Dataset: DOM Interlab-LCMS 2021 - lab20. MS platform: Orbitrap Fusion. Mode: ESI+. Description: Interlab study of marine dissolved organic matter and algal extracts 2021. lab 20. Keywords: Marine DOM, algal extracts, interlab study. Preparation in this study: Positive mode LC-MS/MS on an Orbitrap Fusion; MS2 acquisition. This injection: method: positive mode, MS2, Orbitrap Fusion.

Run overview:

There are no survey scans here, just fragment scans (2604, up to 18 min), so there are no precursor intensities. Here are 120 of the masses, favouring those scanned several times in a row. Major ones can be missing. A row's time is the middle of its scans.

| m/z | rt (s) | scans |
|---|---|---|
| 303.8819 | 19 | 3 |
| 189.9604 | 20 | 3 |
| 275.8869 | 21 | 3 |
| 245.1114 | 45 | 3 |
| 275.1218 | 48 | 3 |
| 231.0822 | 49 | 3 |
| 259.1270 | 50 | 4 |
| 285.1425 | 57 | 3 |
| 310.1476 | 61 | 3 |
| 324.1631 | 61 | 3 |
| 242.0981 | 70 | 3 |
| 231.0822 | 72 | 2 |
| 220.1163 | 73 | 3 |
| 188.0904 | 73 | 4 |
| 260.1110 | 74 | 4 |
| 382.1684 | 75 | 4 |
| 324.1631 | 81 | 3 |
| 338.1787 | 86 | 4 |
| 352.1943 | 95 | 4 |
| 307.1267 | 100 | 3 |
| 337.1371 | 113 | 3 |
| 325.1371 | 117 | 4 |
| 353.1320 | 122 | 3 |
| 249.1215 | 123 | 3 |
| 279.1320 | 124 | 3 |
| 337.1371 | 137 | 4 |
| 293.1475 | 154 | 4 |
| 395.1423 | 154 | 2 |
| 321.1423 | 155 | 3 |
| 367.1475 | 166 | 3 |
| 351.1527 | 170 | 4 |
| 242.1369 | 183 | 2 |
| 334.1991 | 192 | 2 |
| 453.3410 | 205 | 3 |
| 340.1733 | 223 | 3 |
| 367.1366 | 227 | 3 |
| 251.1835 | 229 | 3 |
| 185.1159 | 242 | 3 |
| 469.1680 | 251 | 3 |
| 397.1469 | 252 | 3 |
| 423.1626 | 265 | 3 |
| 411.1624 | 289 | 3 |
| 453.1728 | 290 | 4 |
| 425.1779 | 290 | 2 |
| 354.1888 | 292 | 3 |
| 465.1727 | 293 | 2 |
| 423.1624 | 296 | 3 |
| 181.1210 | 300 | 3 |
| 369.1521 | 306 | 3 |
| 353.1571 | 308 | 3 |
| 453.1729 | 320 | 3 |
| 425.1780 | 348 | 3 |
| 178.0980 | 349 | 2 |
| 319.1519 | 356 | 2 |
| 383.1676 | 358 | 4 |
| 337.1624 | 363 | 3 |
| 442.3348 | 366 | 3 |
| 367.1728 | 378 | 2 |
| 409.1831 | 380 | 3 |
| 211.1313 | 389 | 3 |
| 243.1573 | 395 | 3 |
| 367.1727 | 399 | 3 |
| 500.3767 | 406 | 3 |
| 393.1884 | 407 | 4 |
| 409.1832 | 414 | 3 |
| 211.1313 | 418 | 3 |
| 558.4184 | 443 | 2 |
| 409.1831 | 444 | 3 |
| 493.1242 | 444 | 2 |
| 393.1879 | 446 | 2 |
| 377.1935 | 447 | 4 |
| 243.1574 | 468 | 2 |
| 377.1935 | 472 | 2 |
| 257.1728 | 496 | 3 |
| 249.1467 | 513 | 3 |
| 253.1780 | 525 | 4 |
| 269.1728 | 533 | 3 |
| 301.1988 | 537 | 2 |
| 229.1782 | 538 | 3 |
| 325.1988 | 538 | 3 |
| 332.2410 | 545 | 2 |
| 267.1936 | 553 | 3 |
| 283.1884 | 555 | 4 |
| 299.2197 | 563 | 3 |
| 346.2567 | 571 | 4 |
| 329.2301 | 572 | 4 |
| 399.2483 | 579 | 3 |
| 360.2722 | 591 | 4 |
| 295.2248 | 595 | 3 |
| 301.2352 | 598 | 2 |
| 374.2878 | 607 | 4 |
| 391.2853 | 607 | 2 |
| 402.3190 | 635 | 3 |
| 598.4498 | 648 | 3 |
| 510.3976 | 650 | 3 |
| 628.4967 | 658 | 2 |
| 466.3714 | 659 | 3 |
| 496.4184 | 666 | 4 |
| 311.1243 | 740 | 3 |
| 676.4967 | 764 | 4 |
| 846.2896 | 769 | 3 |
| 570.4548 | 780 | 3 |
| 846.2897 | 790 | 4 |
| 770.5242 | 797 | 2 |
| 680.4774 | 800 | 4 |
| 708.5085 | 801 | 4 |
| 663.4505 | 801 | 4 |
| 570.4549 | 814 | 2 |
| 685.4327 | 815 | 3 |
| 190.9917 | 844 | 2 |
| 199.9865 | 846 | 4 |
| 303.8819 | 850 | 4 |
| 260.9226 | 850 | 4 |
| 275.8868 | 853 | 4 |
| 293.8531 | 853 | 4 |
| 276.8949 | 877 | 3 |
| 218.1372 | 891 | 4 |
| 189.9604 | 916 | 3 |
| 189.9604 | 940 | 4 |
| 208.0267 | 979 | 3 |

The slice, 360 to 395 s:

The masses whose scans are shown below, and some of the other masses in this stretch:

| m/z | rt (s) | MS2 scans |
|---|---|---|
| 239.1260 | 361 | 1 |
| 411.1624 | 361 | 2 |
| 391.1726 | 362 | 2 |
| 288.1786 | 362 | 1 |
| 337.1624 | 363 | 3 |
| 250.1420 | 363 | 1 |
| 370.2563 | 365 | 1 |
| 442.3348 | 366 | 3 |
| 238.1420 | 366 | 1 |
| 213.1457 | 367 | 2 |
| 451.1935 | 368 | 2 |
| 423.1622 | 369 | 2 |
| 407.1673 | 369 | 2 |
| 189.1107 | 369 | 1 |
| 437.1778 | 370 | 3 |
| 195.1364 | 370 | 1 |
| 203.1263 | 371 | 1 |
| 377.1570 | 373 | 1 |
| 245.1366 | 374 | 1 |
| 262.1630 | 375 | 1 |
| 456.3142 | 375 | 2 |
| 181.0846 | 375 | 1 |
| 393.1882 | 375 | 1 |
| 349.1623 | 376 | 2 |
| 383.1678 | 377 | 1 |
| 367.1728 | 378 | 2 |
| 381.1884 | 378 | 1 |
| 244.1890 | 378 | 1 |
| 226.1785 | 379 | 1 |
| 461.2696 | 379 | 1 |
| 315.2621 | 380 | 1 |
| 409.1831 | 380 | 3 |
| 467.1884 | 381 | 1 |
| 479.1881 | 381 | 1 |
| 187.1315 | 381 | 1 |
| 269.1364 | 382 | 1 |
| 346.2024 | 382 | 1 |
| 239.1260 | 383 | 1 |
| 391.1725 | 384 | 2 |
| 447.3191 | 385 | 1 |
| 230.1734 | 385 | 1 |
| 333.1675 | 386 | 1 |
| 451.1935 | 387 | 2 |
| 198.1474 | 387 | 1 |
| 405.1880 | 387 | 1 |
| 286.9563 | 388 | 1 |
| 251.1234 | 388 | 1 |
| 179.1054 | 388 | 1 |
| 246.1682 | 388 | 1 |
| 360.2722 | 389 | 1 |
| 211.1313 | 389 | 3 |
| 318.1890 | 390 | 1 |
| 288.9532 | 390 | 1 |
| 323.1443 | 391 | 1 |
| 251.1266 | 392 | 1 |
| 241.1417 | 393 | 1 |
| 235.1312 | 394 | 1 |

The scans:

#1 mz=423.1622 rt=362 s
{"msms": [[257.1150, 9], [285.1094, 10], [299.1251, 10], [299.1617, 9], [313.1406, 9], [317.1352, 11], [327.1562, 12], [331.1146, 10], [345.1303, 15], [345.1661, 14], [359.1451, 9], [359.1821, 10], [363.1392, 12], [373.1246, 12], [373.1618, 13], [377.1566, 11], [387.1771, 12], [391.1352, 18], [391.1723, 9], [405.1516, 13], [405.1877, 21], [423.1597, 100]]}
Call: C21H27O9+; most likely C21H26O9 as [M+H]+. No structure assigned.
Assigned peaks:
  257.1150 C16H17O3+
  285.1094 C17H17O4+
  299.1251 C18H19O4+
  299.1617 C19H23O3+
  313.1406 C19H21O4+
  317.1352 C18H21O5+
  327.1562 C20H23O4+ (CH4O5 lost)
  331.1146 C18H19O6+ (C3H8O3 lost)
  345.1303 C19H21O6+ (C2H6O3 lost)
  345.1661 C20H25O5+ (CH2O4 lost)
  359.1451 C20H23O6+ (CH2O2 + H2O lost)
  373.1246 C20H21O7+
  377.1566 C20H25O7+ (CH2O2 lost)
  391.1352 C20H23O8+ (CH4O lost)
  405.1516 C21H25O8+ (H2O lost)
  423.1597 C21H27O9+ precursor

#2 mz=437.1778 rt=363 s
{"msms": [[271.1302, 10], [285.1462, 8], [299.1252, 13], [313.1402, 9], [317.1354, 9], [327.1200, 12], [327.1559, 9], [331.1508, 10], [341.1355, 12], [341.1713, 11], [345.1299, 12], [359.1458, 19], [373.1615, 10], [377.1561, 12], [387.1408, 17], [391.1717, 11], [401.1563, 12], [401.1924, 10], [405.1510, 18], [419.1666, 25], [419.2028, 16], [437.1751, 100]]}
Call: C22H29O9+; most likely C22H28O9 as [M+H]+. No structure assigned.
Assigned peaks:
  271.1302 C17H19O3+
  285.1462 C18H21O3+
  299.1252 C18H19O4+
  313.1402 C19H21O4+
  317.1354 C18H21O5+
  327.1200 C19H19O5+
  327.1559 C20H23O4+
  331.1508 C19H23O5+
  341.1355 C20H21O5+
  341.1713 C21H25O4+ (CH4O5 lost)
  345.1299 C19H21O6+ (C3H8O3 lost)
  359.1458 C20H23O6+ (C2H6O3 lost)
  373.1615 C21H25O6+ (CH2O2 + H2O lost)
  377.1561 C20H25O7+ (C2H4O2 lost)
  387.1408 C21H23O7+
  391.1717 C21H27O7+ (CH2O2 lost)
  401.1563 C22H25O7+ (2 H2O lost)
  405.1510 C21H25O8+ (CH4O lost)
  419.1666 C22H27O8+ (H2O lost)
  437.1751 C22H29O9+ precursor

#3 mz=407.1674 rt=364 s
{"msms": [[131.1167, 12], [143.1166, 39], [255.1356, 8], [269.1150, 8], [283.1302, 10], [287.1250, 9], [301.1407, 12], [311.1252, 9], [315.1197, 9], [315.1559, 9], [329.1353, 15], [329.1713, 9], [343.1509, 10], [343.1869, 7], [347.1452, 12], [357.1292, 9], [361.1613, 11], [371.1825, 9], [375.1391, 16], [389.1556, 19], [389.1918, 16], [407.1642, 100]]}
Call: C21H27O8+; most likely C21H26O8 as [M+H]+. No structure assigned.
Assigned peaks:
  255.1356 C17H19O2+
  269.1150 C17H17O3+
  283.1302 C18H19O3+
  287.1250 C17H19O4+
  301.1407 C18H21O4+
  311.1252 C19H19O4+
  315.1197 C18H19O5+ (C3H8O3 lost)
  315.1559 C19H23O4+ (C2H4O4 lost)
  329.1353 C19H21O5+ (C2H6O3 lost)
  329.1713 C20H25O4+ (CH2O4 lost)
  343.1509 C20H23O5+ (CH2O2 + H2O lost)
  347.1452 C19H23O6+ (C2H4O2 lost)
  357.1292 C20H21O6+
  361.1613 C20H25O6+ (CH2O2 lost)
  389.1556 C21H25O7+ (H2O lost)
  407.1642 C21H27O8+ precursor

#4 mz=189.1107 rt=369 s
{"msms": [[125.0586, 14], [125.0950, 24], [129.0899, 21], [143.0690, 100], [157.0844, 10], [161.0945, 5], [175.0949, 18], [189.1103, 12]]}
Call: C9H17O4+; most likely C9H16O4 as [M+H]+. No structure assigned.
Assigned peaks:
  125.0586 C7H9O2+
  125.0950 C8H13O+ (CH2O2 + H2O lost)
  129.0899 C7H13O2+ (C2H4O2 lost)
  143.0690 C7H11O3+ (C2H6O lost)
  157.0844 C8H13O3+ (CH4O lost)
  175.0949 C8H15O4+ (CH2 lost)
  189.1103 C9H17O4+ precursor

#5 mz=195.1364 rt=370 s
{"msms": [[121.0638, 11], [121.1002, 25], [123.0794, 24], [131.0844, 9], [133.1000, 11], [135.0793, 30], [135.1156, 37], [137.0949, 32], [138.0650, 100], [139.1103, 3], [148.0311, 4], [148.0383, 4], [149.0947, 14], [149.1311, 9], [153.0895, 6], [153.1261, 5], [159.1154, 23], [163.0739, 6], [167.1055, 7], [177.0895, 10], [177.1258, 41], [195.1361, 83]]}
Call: The ion is C12H19O2+.
Assigned peaks:
  121.0638 C8H9O+ (C4H10O lost)
  121.1002 C9H13+ (C3H6O2 lost)
  123.0794 C8H11O+ (C4H8O lost)
  131.0844 C10H11+
  133.1000 C10H13+ (C2H6O2 lost)
  135.0793 C9H11O+ (C3H8O lost)
  135.1156 C10H15+ (C2H4O2 lost)
  137.0949 C9H13O+ (C3H6O lost)
  149.0947 C10H13O+ (C2H6O lost)
  149.1311 C11H17+ (CH2O2 lost)
  153.0895 C9H13O2+ (C3H6 lost)
  153.1261 C10H17O+ (C2H2O lost)
  159.1154 C12H15+ (2 H2O lost)
  167.1055 C10H15O2+ (C2H4 lost)
  177.1258 C12H17O+ (H2O lost)
  195.1361 C12H19O2+ precursor

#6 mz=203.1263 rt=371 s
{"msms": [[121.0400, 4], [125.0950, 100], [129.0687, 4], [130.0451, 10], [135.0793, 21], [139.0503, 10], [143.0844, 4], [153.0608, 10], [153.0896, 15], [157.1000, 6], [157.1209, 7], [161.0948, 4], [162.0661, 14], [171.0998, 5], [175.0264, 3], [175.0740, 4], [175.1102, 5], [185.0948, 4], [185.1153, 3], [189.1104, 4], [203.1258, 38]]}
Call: [M+H]+ of C10H18O4; a weak lead is COC(=O)CCCCCCCC(=O)O or something close to it.
Assigned peaks:
  125.0950 C8H13O+ (C2H6O3 lost)
  135.0793 C9H11O+
  153.0896 C9H13O2+
  157.1209 C9H17O2+ (CH2O2 lost)
  171.0998 C9H15O3+ (CH4O lost)
  189.1104 C9H17O4+ (CH2 lost)
  203.1258 C10H19O4+ precursor
Candidates for C10H18O4 [M+H]+, with the chance of each:
  COC(=O)CCCCCCCC(=O)O (21%)
  Sebacic acid, O=C(O)CCCCCCCCC(=O)O (9%)
  something else (70%)

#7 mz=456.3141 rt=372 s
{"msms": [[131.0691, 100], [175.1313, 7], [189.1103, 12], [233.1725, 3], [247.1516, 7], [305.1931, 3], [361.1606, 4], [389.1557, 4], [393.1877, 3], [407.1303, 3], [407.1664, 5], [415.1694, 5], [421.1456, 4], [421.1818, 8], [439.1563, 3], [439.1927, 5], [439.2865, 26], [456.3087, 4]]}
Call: C21H46NO9+; most likely C21H42O9 as [M+NH4]+. No structure assigned.
Assigned peaks:
  131.0691 C6H11O3+
  175.1313 C9H19O3+
  189.1103 C9H17O4+
  247.1516 C12H23O5+
  439.2865 C21H43O9+ (NH3 lost)
  456.3087 C21H46NO9+ precursor

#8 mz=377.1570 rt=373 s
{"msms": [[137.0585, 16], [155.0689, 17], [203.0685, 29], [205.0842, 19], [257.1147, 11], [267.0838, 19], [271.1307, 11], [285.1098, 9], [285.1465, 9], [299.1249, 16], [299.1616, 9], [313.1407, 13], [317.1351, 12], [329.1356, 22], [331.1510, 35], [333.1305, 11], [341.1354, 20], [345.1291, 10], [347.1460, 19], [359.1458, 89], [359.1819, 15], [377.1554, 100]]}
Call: The ion is C20H25O7+.
Assigned peaks:
  137.0585 C8H9O2+
  155.0689 C8H11O3+
  203.0685 C12H11O3+
  205.0842 C12H13O3+
  257.1147 C16H17O3+
  267.0838 C13H15O6+
  271.1307 C17H19O3+
  285.1098 C17H17O4+ (C3H8O3 lost)
  285.1465 C18H21O3+ (C2H4O4 lost)
  299.1249 C18H19O4+ (C2H6O3 lost)
  299.1616 C19H23O3+ (CH2O4 lost)
  313.1407 C19H21O4+ (CH2O2 + H2O lost)
  317.1351 C18H21O5+ (C2H4O2 lost)
  329.1356 C19H21O5+ (CH4O2 lost)
  331.1510 C19H23O5+ (CH2O2 lost)
  333.1305 C18H21O6+ (C2H4O lost)
  341.1354 C20H21O5+ (2 H2O lost)
  347.1460 C19H23O6+ (CH2O lost)
  359.1458 C20H23O6+ (H2O lost)
  377.1554 C20H25O7+ precursor

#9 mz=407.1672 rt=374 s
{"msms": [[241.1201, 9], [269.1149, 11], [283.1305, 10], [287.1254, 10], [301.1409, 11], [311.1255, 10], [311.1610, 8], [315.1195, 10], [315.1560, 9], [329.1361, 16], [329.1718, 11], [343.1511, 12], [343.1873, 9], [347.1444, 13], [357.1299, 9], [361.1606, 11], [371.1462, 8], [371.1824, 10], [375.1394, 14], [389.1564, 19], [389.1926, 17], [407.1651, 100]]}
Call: C21H27O8+; most likely C21H26O8 as [M+H]+. No structure assigned.
Assigned peaks:
  241.1201 C16H17O2+
  269.1149 C17H17O3+
  283.1305 C18H19O3+
  287.1254 C17H19O4+
  301.1409 C18H21O4+
  311.1255 C19H19O4+
  311.1610 C20H23O3+ (CH4O5 lost)
  315.1195 C18H19O5+ (C3H8O3 lost)
  315.1560 C19H23O4+ (C2H4O4 lost)
  329.1361 C19H21O5+ (C2H6O3 lost)
  329.1718 C20H25O4+ (CH2O4 lost)
  343.1511 C20H23O5+ (CH2O2 + H2O lost)
  357.1299 C20H21O6+
  361.1606 C20H25O6+ (CH2O2 lost)
  371.1462 C21H23O6+ (2 H2O lost)
  375.1394 C20H23O7+ (CH4O lost)
  389.1564 C21H25O7+ (H2O lost)
  407.1651 C21H27O8+ precursor

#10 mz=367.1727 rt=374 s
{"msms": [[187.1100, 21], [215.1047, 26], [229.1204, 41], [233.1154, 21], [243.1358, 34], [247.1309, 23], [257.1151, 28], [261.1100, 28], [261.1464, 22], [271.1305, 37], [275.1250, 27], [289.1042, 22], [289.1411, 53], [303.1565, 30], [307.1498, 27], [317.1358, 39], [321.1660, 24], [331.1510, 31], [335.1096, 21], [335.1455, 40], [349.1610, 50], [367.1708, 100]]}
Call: The ion is C19H27O7+.
Assigned peaks:
  187.1100 C13H15O+
  215.1047 C14H15O2+
  229.1204 C15H17O2+
  233.1154 C14H17O3+
  243.1358 C16H19O2+
  247.1309 C15H19O3+
  257.1151 C16H17O3+
  261.1100 C15H17O4+
  261.1464 C16H21O3+
  271.1305 C17H19O3+
  275.1250 C16H19O4+ (C3H8O3 lost)
  289.1042 C16H17O5+
  289.1411 C17H21O4+ (C2H6O3 lost)
  303.1565 C18H23O4+ (CH2O2 + H2O lost)
  317.1358 C18H21O5+
  321.1660 C18H25O5+ (CH2O2 lost)
  331.1510 C19H23O5+ (2 H2O lost)
  335.1455 C18H23O6+ (CH4O lost)
  349.1610 C19H25O6+ (H2O lost)
  367.1708 C19H27O7+ precursor

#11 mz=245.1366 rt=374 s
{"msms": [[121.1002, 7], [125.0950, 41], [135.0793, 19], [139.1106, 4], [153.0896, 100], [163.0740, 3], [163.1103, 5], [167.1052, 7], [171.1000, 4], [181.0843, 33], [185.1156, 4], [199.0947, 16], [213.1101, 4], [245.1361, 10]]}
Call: [M+H]+ of C12H20O5; a weak lead is dimethyl 4-oxodecanedioate, COC(=O)CCCCCC(=O)CCC(=O)OC or something close to it.
Assigned peaks:
  121.1002 C9H13+
  125.0950 C8H13O+
  135.0793 C9H11O+
  139.1106 C9H15O+
  153.0896 C9H13O2+ (C3H8O3 lost)
  163.1103 C11H15O+
  167.1052 C10H15O2+ (C2H6O3 lost)
  171.1000 C9H15O3+ (C3H6O2 lost)
  181.0843 C10H13O3+
  199.0947 C10H15O4+ (C2H6O lost)
  213.1101 C11H17O4+ (CH4O lost)
  245.1361 C12H21O5+ precursor
Candidates for C12H20O5 [M+H]+, with the chance of each:
  dimethyl 4-oxodecanedioate, COC(=O)CCCCCC(=O)CCC(=O)OC (38%)
  dimethyl 5-oxodecanedioate, COC(=O)CCCCC(=O)CCCC(=O)OC (4%)
  dimethyl 2-(3-oxobutyl)hexanedioate, COC(=O)CCCC(CCC(C)=O)C(=O)OC (3%)
  something else (55%)

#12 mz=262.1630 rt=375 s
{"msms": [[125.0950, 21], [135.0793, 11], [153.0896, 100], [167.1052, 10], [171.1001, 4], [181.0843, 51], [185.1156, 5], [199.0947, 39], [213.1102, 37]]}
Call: Appears at about the same time as scan 11, and together they fit one molecule, C12H20O5, as [M+H]+ there and [M+NH4]+ here. The ion is then C12H24NO5+.
Assigned peaks:
  125.0950 C8H13O+
  135.0793 C9H11O+
  153.0896 C9H13O2+
  167.1052 C10H15O2+
  181.0843 C10H13O3+
  185.1156 C10H17O3+ (C2H7NO2 lost)
  199.0947 C10H15O4+
  213.1102 C11H17O4+

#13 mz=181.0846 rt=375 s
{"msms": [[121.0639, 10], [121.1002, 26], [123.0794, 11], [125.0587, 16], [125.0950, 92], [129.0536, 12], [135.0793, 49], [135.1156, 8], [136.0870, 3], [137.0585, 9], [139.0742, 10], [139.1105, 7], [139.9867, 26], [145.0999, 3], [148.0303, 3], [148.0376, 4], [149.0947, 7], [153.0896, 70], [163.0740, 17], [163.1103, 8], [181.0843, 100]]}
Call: The ion is C10H13O3+.
Assigned peaks:
  121.0639 C8H9O+ (C2H4O2 lost)
  123.0794 C8H11O+ (C2H2O2 lost)
  125.0587 C7H9O2+ (C3H4O lost)
  125.0950 C8H13O+ (C2O2 lost)
  129.0536 C6H9O3+ (C4H4 lost)
  135.0793 C9H11O+ (CH2O2 lost)
  137.0585 C8H9O2+ (C2H4O lost)
  139.0742 C8H11O2+ (C2H2O lost)
  153.0896 C9H13O2+ (CO lost)
  163.0740 C10H11O2+ (H2O lost)
  181.0843 C10H13O3+ precursor

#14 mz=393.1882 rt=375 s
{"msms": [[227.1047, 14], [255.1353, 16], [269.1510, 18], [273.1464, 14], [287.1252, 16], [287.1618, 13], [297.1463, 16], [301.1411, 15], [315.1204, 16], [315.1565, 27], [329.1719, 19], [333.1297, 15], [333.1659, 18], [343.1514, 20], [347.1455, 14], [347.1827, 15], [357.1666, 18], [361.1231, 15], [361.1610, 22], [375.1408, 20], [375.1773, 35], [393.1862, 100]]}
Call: C21H29O7+; most likely C21H28O7 as [M+H]+. No structure assigned.
Assigned peaks:
  227.1047 C15H15O2+
  255.1353 C17H19O2+
  269.1510 C18H21O2+
  273.1464 C17H21O3+
  287.1252 C17H19O4+
  287.1618 C18H23O3+
  297.1463 C19H21O3+
  301.1411 C18H21O4+ (C3H8O3 lost)
  315.1204 C18H19O5+
  315.1565 C19H23O4+ (C2H6O3 lost)
  329.1719 C20H25O4+ (CH2O2 + H2O lost)
  333.1297 C18H21O6+ (C3H8O lost)
  333.1659 C19H25O5+ (C2H4O2 lost)
  343.1514 C20H23O5+
  347.1455 C19H23O6+ (C2H6O lost)
  347.1827 C20H27O5+ (CH2O2 lost)
  357.1666 C21H25O5+ (2 H2O lost)
  361.1610 C20H25O6+ (CH4O lost)
  375.1773 C21H27O6+ (H2O lost)
  393.1862 C21H29O7+ precursor

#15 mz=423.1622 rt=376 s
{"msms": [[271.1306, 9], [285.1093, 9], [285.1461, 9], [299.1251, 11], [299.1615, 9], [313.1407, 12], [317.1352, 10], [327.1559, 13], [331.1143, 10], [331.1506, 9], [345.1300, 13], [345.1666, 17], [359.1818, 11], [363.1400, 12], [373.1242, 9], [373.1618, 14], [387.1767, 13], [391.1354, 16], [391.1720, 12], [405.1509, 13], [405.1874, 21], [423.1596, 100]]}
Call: C21H27O9+; most likely C21H26O9 as [M+H]+. No structure assigned.
Assigned peaks:
  271.1306 C17H19O3+
  285.1093 C17H17O4+
  285.1461 C18H21O3+
  299.1251 C18H19O4+
  299.1615 C19H23O3+
  313.1407 C19H21O4+
  317.1352 C18H21O5+
  327.1559 C20H23O4+ (CH4O5 lost)
  331.1143 C18H19O6+ (C3H8O3 lost)
  331.1506 C19H23O5+ (C2H4O4 lost)
  345.1300 C19H21O6+ (C2H6O3 lost)
  345.1666 C20H25O5+ (CH2O4 lost)
  363.1400 C19H23O7+ (C2H4O2 lost)
  373.1242 C20H21O7+
  391.1354 C20H23O8+ (CH4O lost)
  405.1509 C21H25O8+ (H2O lost)
  423.1596 C21H27O9+ precursor

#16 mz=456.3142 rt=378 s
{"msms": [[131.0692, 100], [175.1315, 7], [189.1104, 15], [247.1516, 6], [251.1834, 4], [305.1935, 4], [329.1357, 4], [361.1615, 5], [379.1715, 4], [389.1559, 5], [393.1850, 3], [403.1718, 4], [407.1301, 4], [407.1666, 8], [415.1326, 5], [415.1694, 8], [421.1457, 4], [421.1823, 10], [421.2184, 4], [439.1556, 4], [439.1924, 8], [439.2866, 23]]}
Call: C21H46NO9+; most likely C21H42O9 as [M+NH4]+. No structure assigned.
Assigned peaks:
  131.0692 C6H11O3+
  175.1315 C9H19O3+
  189.1104 C9H17O4+
  247.1516 C12H23O5+
  439.2866 C21H43O9+ (NH3 lost)

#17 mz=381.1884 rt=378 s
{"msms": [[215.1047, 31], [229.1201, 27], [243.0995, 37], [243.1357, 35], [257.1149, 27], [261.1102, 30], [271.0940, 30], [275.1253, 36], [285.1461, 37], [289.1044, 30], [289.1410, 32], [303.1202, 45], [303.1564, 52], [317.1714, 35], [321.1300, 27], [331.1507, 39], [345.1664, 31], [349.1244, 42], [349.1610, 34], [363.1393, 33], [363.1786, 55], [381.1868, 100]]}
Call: C20H29O7+; most likely C20H28O7 as [M+H]+. No structure assigned.
Assigned peaks:
  215.1047 C14H15O2+
  229.1201 C15H17O2+
  243.1357 C16H19O2+
  261.1102 C15H17O4+
  275.1253 C16H19O4+
  285.1461 C18H21O3+
  289.1410 C17H21O4+ (C3H8O3 lost)
  303.1202 C17H19O5+
  303.1564 C18H23O4+ (C2H6O3 lost)
  317.1714 C19H25O4+ (CH2O2 + H2O lost)
  321.1300 C17H21O6+ (C3H8O lost)
  331.1507 C19H23O5+
  345.1664 C20H25O5+ (2 H2O lost)
  349.1610 C19H25O6+ (CH4O lost)
  381.1868 C20H29O7+ precursor

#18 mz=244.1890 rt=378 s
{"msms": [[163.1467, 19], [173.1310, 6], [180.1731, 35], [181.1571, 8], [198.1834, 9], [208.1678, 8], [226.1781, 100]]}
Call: C13H26NO3+; most likely C13H25NO3 as [M+H]+. No structure assigned.
Assigned peaks:
  163.1467 C12H19+
  173.1310 C13H17+
  180.1731 C12H22N+ (CH2O2 + H2O lost)
  181.1571 C12H21O+ (CH5NO2 lost)
  198.1834 C12H24NO+ (CH2O2 lost)
  208.1678 C13H22NO+ (2 H2O lost)
  226.1781 C13H24NO2+ (H2O lost)
Candidates for C13H25NO3 [M+H]+, with the chance of each:
  13-amino-13-oxotridecanoic acid, NC(=O)CCCCCCCCCCCC(=O)O (in silico) (21%)
  something else (79%)

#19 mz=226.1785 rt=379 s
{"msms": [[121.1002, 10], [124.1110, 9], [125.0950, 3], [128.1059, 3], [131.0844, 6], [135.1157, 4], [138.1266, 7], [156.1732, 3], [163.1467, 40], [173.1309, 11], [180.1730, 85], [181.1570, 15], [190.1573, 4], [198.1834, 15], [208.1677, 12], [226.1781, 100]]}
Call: Appears at about the same time as scan 18, and the two masses fit one molecule, C13H25NO3, as [M+H]+ there and [M+H-H2O]+ here. That would make the ion C13H24NO2+.
Assigned peaks:
  121.1002 C9H13+
  124.1110 C8H14N+
  131.0844 C10H11+
  135.1157 C10H15+ (C3H9NO2 lost)
  138.1266 C9H16N+ (C4H8O2 lost)
  163.1467 C12H19+ (CH5NO2 lost)
  173.1309 C13H17+ (2 H2O + NH3 lost)
  180.1730 C12H22N+ (CH2O2 lost)
  181.1570 C12H21O+ (CH3NO lost)
  190.1573 C13H20N+ (2 H2O lost)
  198.1834 C12H24NO+ (CO lost)
  208.1677 C13H22NO+ (H2O lost)
  226.1781 C13H24NO2+ precursor

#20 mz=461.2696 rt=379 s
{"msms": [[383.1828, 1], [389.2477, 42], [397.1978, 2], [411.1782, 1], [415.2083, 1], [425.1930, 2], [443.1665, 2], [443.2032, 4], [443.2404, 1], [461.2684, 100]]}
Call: Elutes with scan 7, and together they fit one molecule, C21H42O9, as [M+NH4]+ there and [M+Na]+ here. The ion is then C21H42NaO9+.
Assigned peaks:
  389.2477 C18H38NaO7+ (C3H4O2 lost)
  461.2684 C21H42NaO9+ precursor

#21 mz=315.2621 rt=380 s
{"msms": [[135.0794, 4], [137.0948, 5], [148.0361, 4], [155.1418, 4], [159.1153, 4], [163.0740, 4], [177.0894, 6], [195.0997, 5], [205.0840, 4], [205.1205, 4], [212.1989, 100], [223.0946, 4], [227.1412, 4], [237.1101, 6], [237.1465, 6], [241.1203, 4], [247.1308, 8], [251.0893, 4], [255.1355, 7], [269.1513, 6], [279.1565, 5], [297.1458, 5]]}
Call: Ion formula probably C17H35N2O3+.
Assigned peaks:
  135.0794 C9H11O+
  137.0948 C9H13O+
  212.1989 C13H26NO+

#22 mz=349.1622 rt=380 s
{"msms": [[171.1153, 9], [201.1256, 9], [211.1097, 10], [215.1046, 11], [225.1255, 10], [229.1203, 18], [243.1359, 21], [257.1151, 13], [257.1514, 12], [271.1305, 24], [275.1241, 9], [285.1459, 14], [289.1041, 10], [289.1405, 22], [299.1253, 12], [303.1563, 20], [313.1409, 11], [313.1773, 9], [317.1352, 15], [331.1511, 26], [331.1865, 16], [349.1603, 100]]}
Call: The ion is C19H25O6+.
Assigned peaks:
  171.1153 C13H15+
  201.1256 C14H17O+
  211.1097 C15H15O+
  215.1046 C14H15O2+
  225.1255 C16H17O+
  229.1203 C15H17O2+
  243.1359 C16H19O2+
  257.1151 C16H17O3+ (C3H8O3 lost)
  257.1514 C17H21O2+ (C2H4O4 lost)
  271.1305 C17H19O3+ (C2H6O3 lost)
  285.1459 C18H21O3+ (CH2O2 + H2O lost)
  289.1041 C16H17O5+ (C3H8O lost)
  289.1405 C17H21O4+ (C2H4O2 lost)
  299.1253 C18H19O4+
  303.1563 C18H23O4+ (CH2O2 lost)
  313.1409 C19H21O4+ (2 H2O lost)
  317.1352 C18H21O5+ (CH4O lost)
  331.1511 C19H23O5+ (H2O lost)
  349.1603 C19H25O6+ precursor

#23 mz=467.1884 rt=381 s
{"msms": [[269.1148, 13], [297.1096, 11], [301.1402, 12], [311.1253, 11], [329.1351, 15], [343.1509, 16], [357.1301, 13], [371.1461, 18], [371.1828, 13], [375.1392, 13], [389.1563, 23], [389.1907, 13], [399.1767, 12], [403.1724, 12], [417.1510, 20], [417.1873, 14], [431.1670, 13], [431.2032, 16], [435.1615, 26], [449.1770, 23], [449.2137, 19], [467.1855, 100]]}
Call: C23H31O10+; most likely C23H30O10 as [M+H]+. No structure assigned.
Assigned peaks:
  269.1148 C17H17O3+
  301.1402 C18H21O4+
  329.1351 C19H21O5+
  343.1509 C20H23O5+
  357.1301 C20H21O6+
  371.1461 C21H23O6+
  371.1828 C22H27O5+ (CH4O5 lost)
  389.1563 C21H25O7+ (C2H6O3 lost)
  403.1724 C22H27O7+ (CH2O2 + H2O lost)
  417.1510 C22H25O8+
  431.1670 C23H27O8+ (2 H2O lost)
  435.1615 C22H27O9+ (CH4O lost)
  449.1770 C23H29O9+ (H2O lost)
  467.1855 C23H31O10+ precursor

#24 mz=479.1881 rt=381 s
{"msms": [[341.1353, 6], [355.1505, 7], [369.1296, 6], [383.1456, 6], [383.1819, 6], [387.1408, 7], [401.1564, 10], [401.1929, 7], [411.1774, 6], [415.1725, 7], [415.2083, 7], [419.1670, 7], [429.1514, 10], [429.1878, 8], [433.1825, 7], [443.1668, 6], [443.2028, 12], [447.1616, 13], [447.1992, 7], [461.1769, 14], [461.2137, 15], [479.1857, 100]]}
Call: The ion is C24H31O10+.
Assigned peaks:
  341.1353 C20H21O5+
  355.1505 C21H23O5+
  369.1296 C21H21O6+
  383.1456 C22H23O6+
  383.1819 C23H27O5+ (CH4O5 lost)
  387.1408 C21H23O7+ (C3H8O3 lost)
  401.1564 C22H25O7+ (C2H6O3 lost)
  401.1929 C23H29O6+ (CH2O4 lost)
  415.1725 C23H27O7+ (CH2O2 + H2O lost)
  419.1670 C22H27O8+ (C2H4O2 lost)
  429.1514 C23H25O8+
  433.1825 C23H29O8+ (CH2O2 lost)
  443.1668 C24H27O8+ (2 H2O lost)
  447.1616 C23H27O9+ (CH4O lost)
  461.1769 C24H29O9+ (H2O lost)
  479.1857 C24H31O10+ precursor

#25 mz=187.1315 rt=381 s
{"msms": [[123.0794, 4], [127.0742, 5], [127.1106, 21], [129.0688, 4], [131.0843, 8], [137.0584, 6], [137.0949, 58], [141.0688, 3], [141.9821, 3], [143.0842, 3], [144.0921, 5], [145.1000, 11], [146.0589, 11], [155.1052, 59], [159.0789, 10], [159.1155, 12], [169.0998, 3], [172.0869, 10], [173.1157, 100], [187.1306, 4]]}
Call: C10H19O3+; most likely C10H18O3 as [M+H]+. No structure assigned.
Assigned peaks:
  127.0742 C7H11O2+ (C3H8O lost)
  127.1106 C8H15O+ (C2H4O2 lost)
  137.0949 C9H13O+
  155.1052 C9H15O2+ (CH4O lost)
  173.1157 C9H17O3+ (CH2 lost)
  187.1306 C10H19O3+ precursor

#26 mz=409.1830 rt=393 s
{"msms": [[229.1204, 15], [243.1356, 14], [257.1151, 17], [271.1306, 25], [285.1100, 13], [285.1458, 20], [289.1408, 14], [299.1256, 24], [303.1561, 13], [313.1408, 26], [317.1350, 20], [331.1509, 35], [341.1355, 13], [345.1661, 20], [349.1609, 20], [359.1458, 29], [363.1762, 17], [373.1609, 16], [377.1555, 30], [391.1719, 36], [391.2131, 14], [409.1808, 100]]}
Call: C21H29O8+; most likely C21H28O8 as [M+H]+. No structure assigned.
Assigned peaks:
  229.1204 C15H17O2+
  243.1356 C16H19O2+
  257.1151 C16H17O3+
  271.1306 C17H19O3+
  285.1458 C18H21O3+
  289.1408 C17H21O4+
  299.1256 C18H19O4+
  303.1561 C18H23O4+
  313.1408 C19H21O4+
  317.1350 C18H21O5+ (C3H8O3 lost)
  331.1509 C19H23O5+ (C2H6O3 lost)
  341.1355 C20H21O5+
  345.1661 C20H25O5+ (CH2O2 + H2O lost)
  349.1609 C19H25O6+ (C2H4O2 lost)
  359.1458 C20H23O6+
  363.1762 C20H27O6+ (CH2O2 lost)
  373.1609 C21H25O6+ (2 H2O lost)
  377.1555 C20H25O7+ (CH4O lost)
  391.1719 C21H27O7+ (H2O lost)
  409.1808 C21H29O8+ precursor

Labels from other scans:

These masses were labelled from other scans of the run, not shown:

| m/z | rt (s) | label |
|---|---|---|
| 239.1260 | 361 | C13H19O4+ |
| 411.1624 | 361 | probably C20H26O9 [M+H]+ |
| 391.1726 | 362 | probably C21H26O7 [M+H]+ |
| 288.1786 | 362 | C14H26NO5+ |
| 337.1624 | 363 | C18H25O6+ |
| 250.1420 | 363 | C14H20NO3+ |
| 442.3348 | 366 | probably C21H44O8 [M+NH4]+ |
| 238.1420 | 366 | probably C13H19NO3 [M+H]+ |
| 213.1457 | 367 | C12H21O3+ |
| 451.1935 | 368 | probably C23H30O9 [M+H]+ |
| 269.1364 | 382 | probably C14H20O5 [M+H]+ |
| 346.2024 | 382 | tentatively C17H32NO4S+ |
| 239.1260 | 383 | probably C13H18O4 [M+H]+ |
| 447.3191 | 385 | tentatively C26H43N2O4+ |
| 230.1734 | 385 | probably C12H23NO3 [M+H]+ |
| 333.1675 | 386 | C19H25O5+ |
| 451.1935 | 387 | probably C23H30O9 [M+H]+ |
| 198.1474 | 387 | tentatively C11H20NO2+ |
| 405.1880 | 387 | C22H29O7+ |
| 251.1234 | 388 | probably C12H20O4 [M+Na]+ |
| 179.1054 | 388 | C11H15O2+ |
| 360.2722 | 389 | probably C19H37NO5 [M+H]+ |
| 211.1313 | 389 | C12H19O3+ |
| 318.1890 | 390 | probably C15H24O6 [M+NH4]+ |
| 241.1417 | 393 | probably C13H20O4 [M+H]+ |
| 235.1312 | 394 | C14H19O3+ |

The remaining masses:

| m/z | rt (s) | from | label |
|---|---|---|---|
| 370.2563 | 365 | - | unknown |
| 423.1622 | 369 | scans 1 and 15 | probably C21H26O9 [M+H]+ |
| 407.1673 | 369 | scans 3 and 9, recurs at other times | probably C21H26O8 [M+H]+ (perhaps background, or a peak's tail) |
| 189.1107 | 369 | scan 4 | probably C9H16O4 [M+H]+ |
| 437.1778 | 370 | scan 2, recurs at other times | probably C22H28O9 [M+H]+ (perhaps background, or a peak's tail) |
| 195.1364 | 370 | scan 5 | C12H19O2+ |
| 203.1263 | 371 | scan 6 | tentatively COC(=O)CCCCCCCC(=O)O or an isomer, C10H18O4 [M+H]+ |
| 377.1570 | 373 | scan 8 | C20H25O7+ |
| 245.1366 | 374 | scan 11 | tentatively dimethyl 4-oxodecanedioate or an isomer, C12H20O5 [M+H]+ |
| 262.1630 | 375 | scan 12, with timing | probably [M+NH4]+ of the molecule that gives 245.1366 (tentatively dimethyl 4-oxodecanedioate or an isomer) |
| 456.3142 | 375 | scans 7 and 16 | probably C21H42O9 [M+NH4]+ |
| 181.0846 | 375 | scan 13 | C10H13O3+ |
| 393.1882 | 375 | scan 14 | probably C21H28O7 [M+H]+ |
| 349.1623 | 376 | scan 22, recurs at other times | C19H25O6+ (perhaps background, or a peak's tail) |
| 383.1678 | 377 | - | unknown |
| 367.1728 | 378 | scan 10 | C19H27O7+ |
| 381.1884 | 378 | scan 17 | probably C20H28O7 [M+H]+ |
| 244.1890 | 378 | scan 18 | probably C13H25NO3 [M+H]+ |
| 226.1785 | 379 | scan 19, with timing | probably [M+H-H2O]+ of the molecule that gives 244.1890 (C13H25NO3) |
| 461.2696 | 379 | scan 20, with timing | probably [M+Na]+ of the molecule that gives 456.3142 (C21H42O9) |
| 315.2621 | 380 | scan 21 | tentatively C17H35N2O3+ |
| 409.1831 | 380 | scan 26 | probably C21H28O8 [M+H]+ |
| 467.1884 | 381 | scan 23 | probably C23H30O10 [M+H]+ |
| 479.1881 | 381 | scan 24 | C24H31O10+ |
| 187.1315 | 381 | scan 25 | probably C10H18O3 [M+H]+ |
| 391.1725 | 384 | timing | probably [M+H-H2O]+ of the molecule that gives 409.1831 (C21H28O8) |
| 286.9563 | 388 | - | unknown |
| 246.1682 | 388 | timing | probably [M+NH4]+ of the molecule that gives 251.1234 (C12H20O4) |
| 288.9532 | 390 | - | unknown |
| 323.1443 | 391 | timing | probably [M+Na]+ of the molecule that gives 318.1890 (C15H24O6) |
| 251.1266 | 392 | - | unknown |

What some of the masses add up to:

- At 374 s, 2 masses probably come from one molecule, tentatively dimethyl 4-oxodecanedioate or an isomer (C12H20O5): 245.1366 [M+H]+ and 262.1630 [M+NH4]+.
- At 375 s, 2 masses probably come from one molecule, C21H42O9: 456.3142 [M+NH4]+ and 461.2696 [M+Na]+.
- At 378 s, 2 masses probably come from one molecule, C13H25NO3: 244.1890 [M+H]+ and 226.1785 [M+H-H2O]+.
- At 380 s, 2 masses probably come from one molecule, C21H28O8: 409.1831 [M+H]+ and 391.1725 [M+H-H2O]+.
- At 388 s, 2 masses probably come from one molecule, C12H20O4: 251.1234 [M+Na]+ and 246.1682 [M+NH4]+.
- At 390 s, 2 masses probably come from one molecule, C15H24O6: 318.1890 [M+NH4]+ and 323.1443 [M+Na]+.